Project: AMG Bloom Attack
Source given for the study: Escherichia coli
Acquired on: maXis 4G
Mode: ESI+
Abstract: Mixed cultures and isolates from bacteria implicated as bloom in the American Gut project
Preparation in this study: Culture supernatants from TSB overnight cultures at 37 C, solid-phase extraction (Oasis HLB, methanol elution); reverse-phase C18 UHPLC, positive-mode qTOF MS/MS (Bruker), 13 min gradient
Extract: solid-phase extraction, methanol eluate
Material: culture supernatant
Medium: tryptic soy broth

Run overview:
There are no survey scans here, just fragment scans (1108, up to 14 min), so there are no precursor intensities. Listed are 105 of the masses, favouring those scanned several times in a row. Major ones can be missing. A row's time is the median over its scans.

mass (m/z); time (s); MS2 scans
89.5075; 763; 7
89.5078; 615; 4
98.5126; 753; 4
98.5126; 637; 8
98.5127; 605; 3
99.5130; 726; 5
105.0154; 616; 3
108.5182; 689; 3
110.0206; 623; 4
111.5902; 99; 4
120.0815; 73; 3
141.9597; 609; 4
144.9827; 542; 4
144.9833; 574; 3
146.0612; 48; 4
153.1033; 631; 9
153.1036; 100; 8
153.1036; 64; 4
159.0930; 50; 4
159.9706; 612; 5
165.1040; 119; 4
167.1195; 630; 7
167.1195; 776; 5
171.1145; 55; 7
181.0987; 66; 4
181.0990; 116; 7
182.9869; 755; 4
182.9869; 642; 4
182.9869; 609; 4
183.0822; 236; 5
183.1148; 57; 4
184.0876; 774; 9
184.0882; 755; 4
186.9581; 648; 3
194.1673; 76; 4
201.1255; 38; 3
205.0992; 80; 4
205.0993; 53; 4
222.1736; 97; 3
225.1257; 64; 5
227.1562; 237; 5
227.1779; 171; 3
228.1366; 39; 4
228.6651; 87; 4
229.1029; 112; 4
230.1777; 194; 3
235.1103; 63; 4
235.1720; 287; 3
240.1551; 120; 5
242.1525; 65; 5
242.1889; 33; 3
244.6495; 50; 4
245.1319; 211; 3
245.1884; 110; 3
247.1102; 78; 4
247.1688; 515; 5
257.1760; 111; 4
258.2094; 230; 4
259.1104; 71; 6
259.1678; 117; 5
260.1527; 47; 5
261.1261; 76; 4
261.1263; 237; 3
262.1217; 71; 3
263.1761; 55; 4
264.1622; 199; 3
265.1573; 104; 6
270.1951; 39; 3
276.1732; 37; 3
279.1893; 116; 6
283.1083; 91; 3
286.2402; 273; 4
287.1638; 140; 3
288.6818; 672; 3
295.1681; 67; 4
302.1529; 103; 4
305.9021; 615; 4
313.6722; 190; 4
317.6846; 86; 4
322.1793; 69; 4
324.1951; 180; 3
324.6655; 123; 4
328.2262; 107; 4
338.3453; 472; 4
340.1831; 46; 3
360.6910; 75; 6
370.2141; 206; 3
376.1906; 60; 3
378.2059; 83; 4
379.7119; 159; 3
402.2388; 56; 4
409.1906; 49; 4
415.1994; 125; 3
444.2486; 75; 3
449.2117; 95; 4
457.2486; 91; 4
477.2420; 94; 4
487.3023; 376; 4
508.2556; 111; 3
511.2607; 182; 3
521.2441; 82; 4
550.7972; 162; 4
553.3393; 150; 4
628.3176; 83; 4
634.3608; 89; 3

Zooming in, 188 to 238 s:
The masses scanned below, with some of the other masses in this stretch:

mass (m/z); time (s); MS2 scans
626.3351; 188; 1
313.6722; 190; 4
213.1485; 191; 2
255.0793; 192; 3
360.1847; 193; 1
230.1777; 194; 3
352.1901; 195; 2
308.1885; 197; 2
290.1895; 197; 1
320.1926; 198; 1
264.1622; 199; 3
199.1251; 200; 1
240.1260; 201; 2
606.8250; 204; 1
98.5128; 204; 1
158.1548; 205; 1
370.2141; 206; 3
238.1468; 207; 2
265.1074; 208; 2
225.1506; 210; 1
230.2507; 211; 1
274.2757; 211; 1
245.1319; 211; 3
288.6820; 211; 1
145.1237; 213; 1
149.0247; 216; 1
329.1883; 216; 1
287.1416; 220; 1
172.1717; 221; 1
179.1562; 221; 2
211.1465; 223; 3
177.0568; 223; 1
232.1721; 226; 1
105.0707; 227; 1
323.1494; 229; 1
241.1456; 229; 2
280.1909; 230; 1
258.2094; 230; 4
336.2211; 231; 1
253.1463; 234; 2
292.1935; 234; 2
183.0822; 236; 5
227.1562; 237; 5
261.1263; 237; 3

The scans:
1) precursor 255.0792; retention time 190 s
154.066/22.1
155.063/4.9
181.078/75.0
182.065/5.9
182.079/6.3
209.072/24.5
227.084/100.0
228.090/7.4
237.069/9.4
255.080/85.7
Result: Precursor loses CO to 227.084, CH2O2 to 209.072, C2H2O3 to 181.078. Tentative formulas, best first: C11H15N2O3S+ 0.87. Top candidate: [M+H]+ of C11H14N2O3S. Assuming C11H15N2O3S+: peaks explained: 237.069 C11H13N2O2S+, 227.084 C10H15N2O2S+, 209.072 C10H13N2OS+, 182.065 C9H12NOS+, 181.078 C9H13N2S+, 155.063 C7H11N2S+, 154.066 C11H8N+.

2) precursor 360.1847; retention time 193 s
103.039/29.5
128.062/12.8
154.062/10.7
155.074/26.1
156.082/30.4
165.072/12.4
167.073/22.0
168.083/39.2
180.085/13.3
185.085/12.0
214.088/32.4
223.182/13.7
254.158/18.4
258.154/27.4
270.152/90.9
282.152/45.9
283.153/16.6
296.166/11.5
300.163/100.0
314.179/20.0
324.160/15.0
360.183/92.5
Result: Tentative composition C20H26NO5+. This scan alone may not settle the call. Much of the strong signal is not assigned to this ion.

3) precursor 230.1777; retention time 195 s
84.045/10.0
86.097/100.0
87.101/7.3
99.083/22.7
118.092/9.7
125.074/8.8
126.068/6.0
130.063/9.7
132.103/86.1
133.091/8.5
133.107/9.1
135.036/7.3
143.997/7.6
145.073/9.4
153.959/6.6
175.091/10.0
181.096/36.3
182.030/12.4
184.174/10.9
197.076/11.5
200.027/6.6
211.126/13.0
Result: Likely formula C12H23NO3 ([M+H]+, ion C12H24NO3+). Class: Carboxylic acids and derivatives. This scan alone may not settle the call.
Peak assignments: m/z 132.103 C6H14NO2+ (loss of C6H10O); m/z 86.097 C5H12N+ (loss of C7H12O3); m/z 84.045 C4H6NO+ (loss of C8H18O2)

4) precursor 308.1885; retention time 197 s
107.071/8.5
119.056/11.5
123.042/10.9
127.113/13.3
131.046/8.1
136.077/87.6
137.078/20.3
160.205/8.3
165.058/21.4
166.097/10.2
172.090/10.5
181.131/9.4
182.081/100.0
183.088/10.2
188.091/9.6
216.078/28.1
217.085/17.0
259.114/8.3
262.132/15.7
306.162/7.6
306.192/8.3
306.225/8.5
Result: Tentatively Tyr-C8:0, CCCCCCCC(=O)NC(Cc1ccc(O)cc1)C(=O)O or a related isomer (C17H25NO4, [M+H]+). Class: Carboxylic acids and derivatives.
Peak assignments: m/z 188.091 C8H14NO4+ (loss of C9H12); m/z 182.081 C9H12NO3+ (loss of C8H14O); m/z 136.077 C8H10NO+ (loss of C9H16O3); m/z 123.042 C7H7O2+ (loss of C10H19NO2); m/z 107.071 C4H11O3+
Possible structures for C17H25NO4 [M+H]+ (probability): Tyr-C8:0, CCCCCCCC(=O)NC(Cc1ccc(O)cc1)C(=O)O 43%; none of these 57%

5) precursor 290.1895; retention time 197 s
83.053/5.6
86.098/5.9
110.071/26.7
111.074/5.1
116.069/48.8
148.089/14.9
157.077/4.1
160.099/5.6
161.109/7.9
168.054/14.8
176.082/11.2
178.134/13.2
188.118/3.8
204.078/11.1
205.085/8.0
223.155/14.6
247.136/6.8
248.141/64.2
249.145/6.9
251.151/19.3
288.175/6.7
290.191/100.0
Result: Precursor loses C3H6 to 248.141. Small ions: 116.069 C5H10NO2+, 86.098 C5H12N+. Tentative formulas, best first: C14H29NO3P+ 0.19.

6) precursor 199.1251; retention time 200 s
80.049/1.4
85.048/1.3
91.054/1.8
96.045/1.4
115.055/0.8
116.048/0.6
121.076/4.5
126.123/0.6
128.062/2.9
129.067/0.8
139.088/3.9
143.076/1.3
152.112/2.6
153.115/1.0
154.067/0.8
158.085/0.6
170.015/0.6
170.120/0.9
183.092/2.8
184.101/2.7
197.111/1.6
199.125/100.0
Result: Precursor loses C2H7N to 154.067. Small ions: 115.055 C9H7+.

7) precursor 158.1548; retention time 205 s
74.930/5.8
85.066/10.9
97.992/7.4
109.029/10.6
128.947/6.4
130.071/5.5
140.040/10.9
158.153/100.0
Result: Tentative composition C9H20NO+. This scan alone may not settle the call.

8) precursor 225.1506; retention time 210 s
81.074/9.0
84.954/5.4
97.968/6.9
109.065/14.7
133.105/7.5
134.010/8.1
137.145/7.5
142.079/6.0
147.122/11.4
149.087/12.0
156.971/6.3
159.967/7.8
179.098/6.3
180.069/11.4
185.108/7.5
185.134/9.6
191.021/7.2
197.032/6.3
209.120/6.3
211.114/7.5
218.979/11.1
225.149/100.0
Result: No confident match or formula.

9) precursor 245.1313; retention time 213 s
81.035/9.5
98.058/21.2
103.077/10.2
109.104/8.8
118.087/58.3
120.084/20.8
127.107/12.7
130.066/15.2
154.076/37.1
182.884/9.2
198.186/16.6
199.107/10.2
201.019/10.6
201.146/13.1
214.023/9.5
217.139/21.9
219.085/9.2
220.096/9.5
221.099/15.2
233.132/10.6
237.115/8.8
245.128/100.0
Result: Ion formula C14H17N2O2+; adduct and structure open. This scan alone may not settle the call.

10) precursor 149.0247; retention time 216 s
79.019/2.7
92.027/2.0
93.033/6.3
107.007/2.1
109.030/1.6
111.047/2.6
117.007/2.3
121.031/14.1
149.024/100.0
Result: Ion formula C8H5O3+; adduct and structure open. This scan alone may not settle the call.

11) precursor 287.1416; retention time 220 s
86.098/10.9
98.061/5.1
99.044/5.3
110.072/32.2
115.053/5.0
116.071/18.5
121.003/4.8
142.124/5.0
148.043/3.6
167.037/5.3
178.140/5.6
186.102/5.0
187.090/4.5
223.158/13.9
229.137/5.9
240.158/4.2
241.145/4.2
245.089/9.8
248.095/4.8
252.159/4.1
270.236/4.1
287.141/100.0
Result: Tentative composition C16H19N2O3+. This scan alone may not settle the call.

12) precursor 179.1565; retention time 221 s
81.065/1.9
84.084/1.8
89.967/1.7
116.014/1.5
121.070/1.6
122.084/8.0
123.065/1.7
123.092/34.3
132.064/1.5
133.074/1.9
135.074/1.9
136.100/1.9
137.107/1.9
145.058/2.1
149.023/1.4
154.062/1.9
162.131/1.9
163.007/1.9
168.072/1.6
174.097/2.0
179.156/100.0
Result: Precursor loses C4H8 to 123.092. Small ions: 123.092 C7H11N2+.

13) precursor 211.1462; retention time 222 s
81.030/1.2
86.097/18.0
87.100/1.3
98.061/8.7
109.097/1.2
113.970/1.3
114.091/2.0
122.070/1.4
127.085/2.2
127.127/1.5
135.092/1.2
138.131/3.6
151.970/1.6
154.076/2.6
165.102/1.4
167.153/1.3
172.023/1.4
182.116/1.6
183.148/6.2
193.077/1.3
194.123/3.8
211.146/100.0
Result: Ion formula C11H19N2O2+; adduct and structure open. Class: Carboxylic acids and derivatives.
Peak assignments: m/z 211.146 C11H19N2O2+ (precursor); m/z 183.148 C10H19N2O+ (loss of CO); m/z 182.116 C10H16NO2+ (loss of CH3N); m/z 167.153 C10H19N2+ (loss of CO2); m/z 165.102 C9H13N2O+ (loss of C2H6O); m/z 135.092 C8H11N2+ (loss of C3H8O2); m/z 127.085 C6H11N2O+ (loss of C5H8O); m/z 114.091 C6H12NO+ (loss of C5H7NO); m/z 98.061 C5H8NO+ (loss of C6H11NO); m/z 86.097 C5H12N+ (loss of C6H7NO2)
Possible structures for C11H18N2O2 [M+H]+ (probability): Cyclo(proline-leucine), CC(C)CC1NC(=O)C2CCCN2C1=O 35%; CCCCC1NC(=O)C2CCCN2C1=O 4%; none of these 61%

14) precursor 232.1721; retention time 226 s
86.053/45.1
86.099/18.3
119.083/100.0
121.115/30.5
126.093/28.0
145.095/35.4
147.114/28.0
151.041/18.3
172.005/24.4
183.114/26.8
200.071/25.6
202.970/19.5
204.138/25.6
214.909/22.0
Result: Tentative composition C15H22NO+. This scan alone may not settle the call.

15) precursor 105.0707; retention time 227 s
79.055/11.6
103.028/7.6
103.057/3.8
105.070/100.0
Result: Ion formula C8H9+; adduct and structure open.
Peak assignments: m/z 105.070 C8H9+ (precursor); m/z 79.055 C6H7+ (loss of C2H2)

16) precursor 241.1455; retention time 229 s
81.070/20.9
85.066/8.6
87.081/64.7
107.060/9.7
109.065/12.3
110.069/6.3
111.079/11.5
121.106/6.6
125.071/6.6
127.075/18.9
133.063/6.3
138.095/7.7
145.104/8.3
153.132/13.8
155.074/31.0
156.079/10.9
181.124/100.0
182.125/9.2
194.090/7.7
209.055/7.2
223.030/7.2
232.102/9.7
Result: Tentative composition C13H21O4+. This scan alone may not settle the call. Much of the strong signal is not assigned to this ion.

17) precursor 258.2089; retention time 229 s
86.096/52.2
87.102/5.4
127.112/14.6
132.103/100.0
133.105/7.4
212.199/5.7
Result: Likely formula C14H27NO3 ([M+H]+, ion C14H28NO3+). Class: Carboxylic acids and derivatives.
Peak assignments: m/z 212.199 C13H26NO+ (loss of CH2O2); m/z 132.103 C6H14NO2+ (loss of C8H14O); m/z 127.112 C8H15O+ (loss of C6H13NO2); m/z 86.096 C5H12N+ (loss of C9H16O3)
Possible structures for C14H27NO3 [M+H]+ (probability): Leu-C8:0, CCCCCCCC(=O)NC(CC(C)C)C(=O)O 14%; 3-methyl-2-(octanoylamino)pentanoic acid, CCCCCCCC(=O)NC(C(=O)O)C(C)CC (in silico) 6%; none of these 80%

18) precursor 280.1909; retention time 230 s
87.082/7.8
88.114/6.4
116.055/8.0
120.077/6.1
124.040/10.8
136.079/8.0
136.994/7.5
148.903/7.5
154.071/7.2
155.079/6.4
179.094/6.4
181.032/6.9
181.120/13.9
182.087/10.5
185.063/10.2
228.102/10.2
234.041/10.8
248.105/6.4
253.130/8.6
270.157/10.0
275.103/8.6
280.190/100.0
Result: Comes out with scan 17, and together they fit one molecule, C14H27NO3, as [M+H]+ there and [M+Na]+ here. The ion is then C14H27NNaO3+.

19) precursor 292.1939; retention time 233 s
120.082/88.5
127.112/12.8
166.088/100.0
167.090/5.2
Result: [M+H]+ of C17H25NO3; best candidate, uncertain: Phe-C8:0, CCCCCCCC(=O)NC(Cc1ccccc1)C(=O)O. Class: Carboxylic acids and derivatives.
Peak assignments: m/z 127.112 C8H15O+ (loss of C9H11NO2); m/z 120.082 C8H10N+ (loss of C9H16O3)
Possible structures for C17H25NO3 [M+H]+ (probability): Phe-C8:0, CCCCCCCC(=O)NC(Cc1ccccc1)C(=O)O 54%; none of these 46%

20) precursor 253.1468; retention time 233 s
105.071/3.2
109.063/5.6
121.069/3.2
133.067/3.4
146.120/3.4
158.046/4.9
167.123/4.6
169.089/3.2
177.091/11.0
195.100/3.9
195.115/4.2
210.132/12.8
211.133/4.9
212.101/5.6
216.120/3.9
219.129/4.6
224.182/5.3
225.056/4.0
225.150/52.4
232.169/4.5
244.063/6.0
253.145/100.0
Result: Precursor loses CO to 225.150.

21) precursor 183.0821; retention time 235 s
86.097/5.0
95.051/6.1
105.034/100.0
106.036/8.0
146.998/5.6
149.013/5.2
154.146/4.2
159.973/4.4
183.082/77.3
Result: Precursor loses C6H6 to 105.034. Small ions: 86.097 C5H12N+. Tentative formulas, best first: C13H11O+ 0.12.

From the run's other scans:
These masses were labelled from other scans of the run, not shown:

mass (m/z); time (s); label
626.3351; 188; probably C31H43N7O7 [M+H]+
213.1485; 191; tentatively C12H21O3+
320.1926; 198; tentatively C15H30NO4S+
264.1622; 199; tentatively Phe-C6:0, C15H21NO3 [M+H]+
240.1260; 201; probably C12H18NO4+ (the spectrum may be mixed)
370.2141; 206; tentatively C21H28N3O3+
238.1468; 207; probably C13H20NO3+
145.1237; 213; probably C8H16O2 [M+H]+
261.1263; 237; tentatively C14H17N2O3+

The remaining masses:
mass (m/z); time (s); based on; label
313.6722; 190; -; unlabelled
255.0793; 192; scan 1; unlabelled
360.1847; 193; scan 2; tentatively C20H26NO5+ (the spectrum may be mixed)
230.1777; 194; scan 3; probably C12H23NO3 [M+H]+
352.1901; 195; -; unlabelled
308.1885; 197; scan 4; tentatively Tyr-C8:0 or an isomer, C17H25NO4 [M+H]+
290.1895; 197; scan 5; unlabelled
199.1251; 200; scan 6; unlabelled
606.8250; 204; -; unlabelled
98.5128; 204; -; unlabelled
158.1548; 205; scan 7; tentatively C9H20NO+
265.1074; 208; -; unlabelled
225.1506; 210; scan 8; unlabelled
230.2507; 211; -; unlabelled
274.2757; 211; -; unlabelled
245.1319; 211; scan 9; probably C14H17N2O2+
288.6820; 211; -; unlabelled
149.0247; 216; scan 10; probably C8H5O3+
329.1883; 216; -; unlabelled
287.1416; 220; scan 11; tentatively C16H19N2O3+
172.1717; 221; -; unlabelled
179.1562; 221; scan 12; unlabelled
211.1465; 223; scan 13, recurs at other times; C11H19N2O2+ (perhaps background, or a peak's tail)
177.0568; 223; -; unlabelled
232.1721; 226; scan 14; tentatively C15H22NO+
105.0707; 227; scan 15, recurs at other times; C8H9+ (perhaps background, or a peak's tail)
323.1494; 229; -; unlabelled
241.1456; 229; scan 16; tentatively C13H21O4+ (the spectrum may be mixed)
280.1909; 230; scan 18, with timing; probably [M+Na]+ of the molecule that gives 258.2094 (C14H27NO3)
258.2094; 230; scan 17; probably C14H27NO3 [M+H]+
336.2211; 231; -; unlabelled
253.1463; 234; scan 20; unlabelled
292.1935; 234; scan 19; tentatively Phe-C8:0, C17H25NO3 [M+H]+
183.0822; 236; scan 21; unlabelled
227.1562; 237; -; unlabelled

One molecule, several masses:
- At 230 s, 2 masses probably come from one molecule, C14H27NO3: 258.2094 [M+H]+ and 280.1909 [M+Na]+.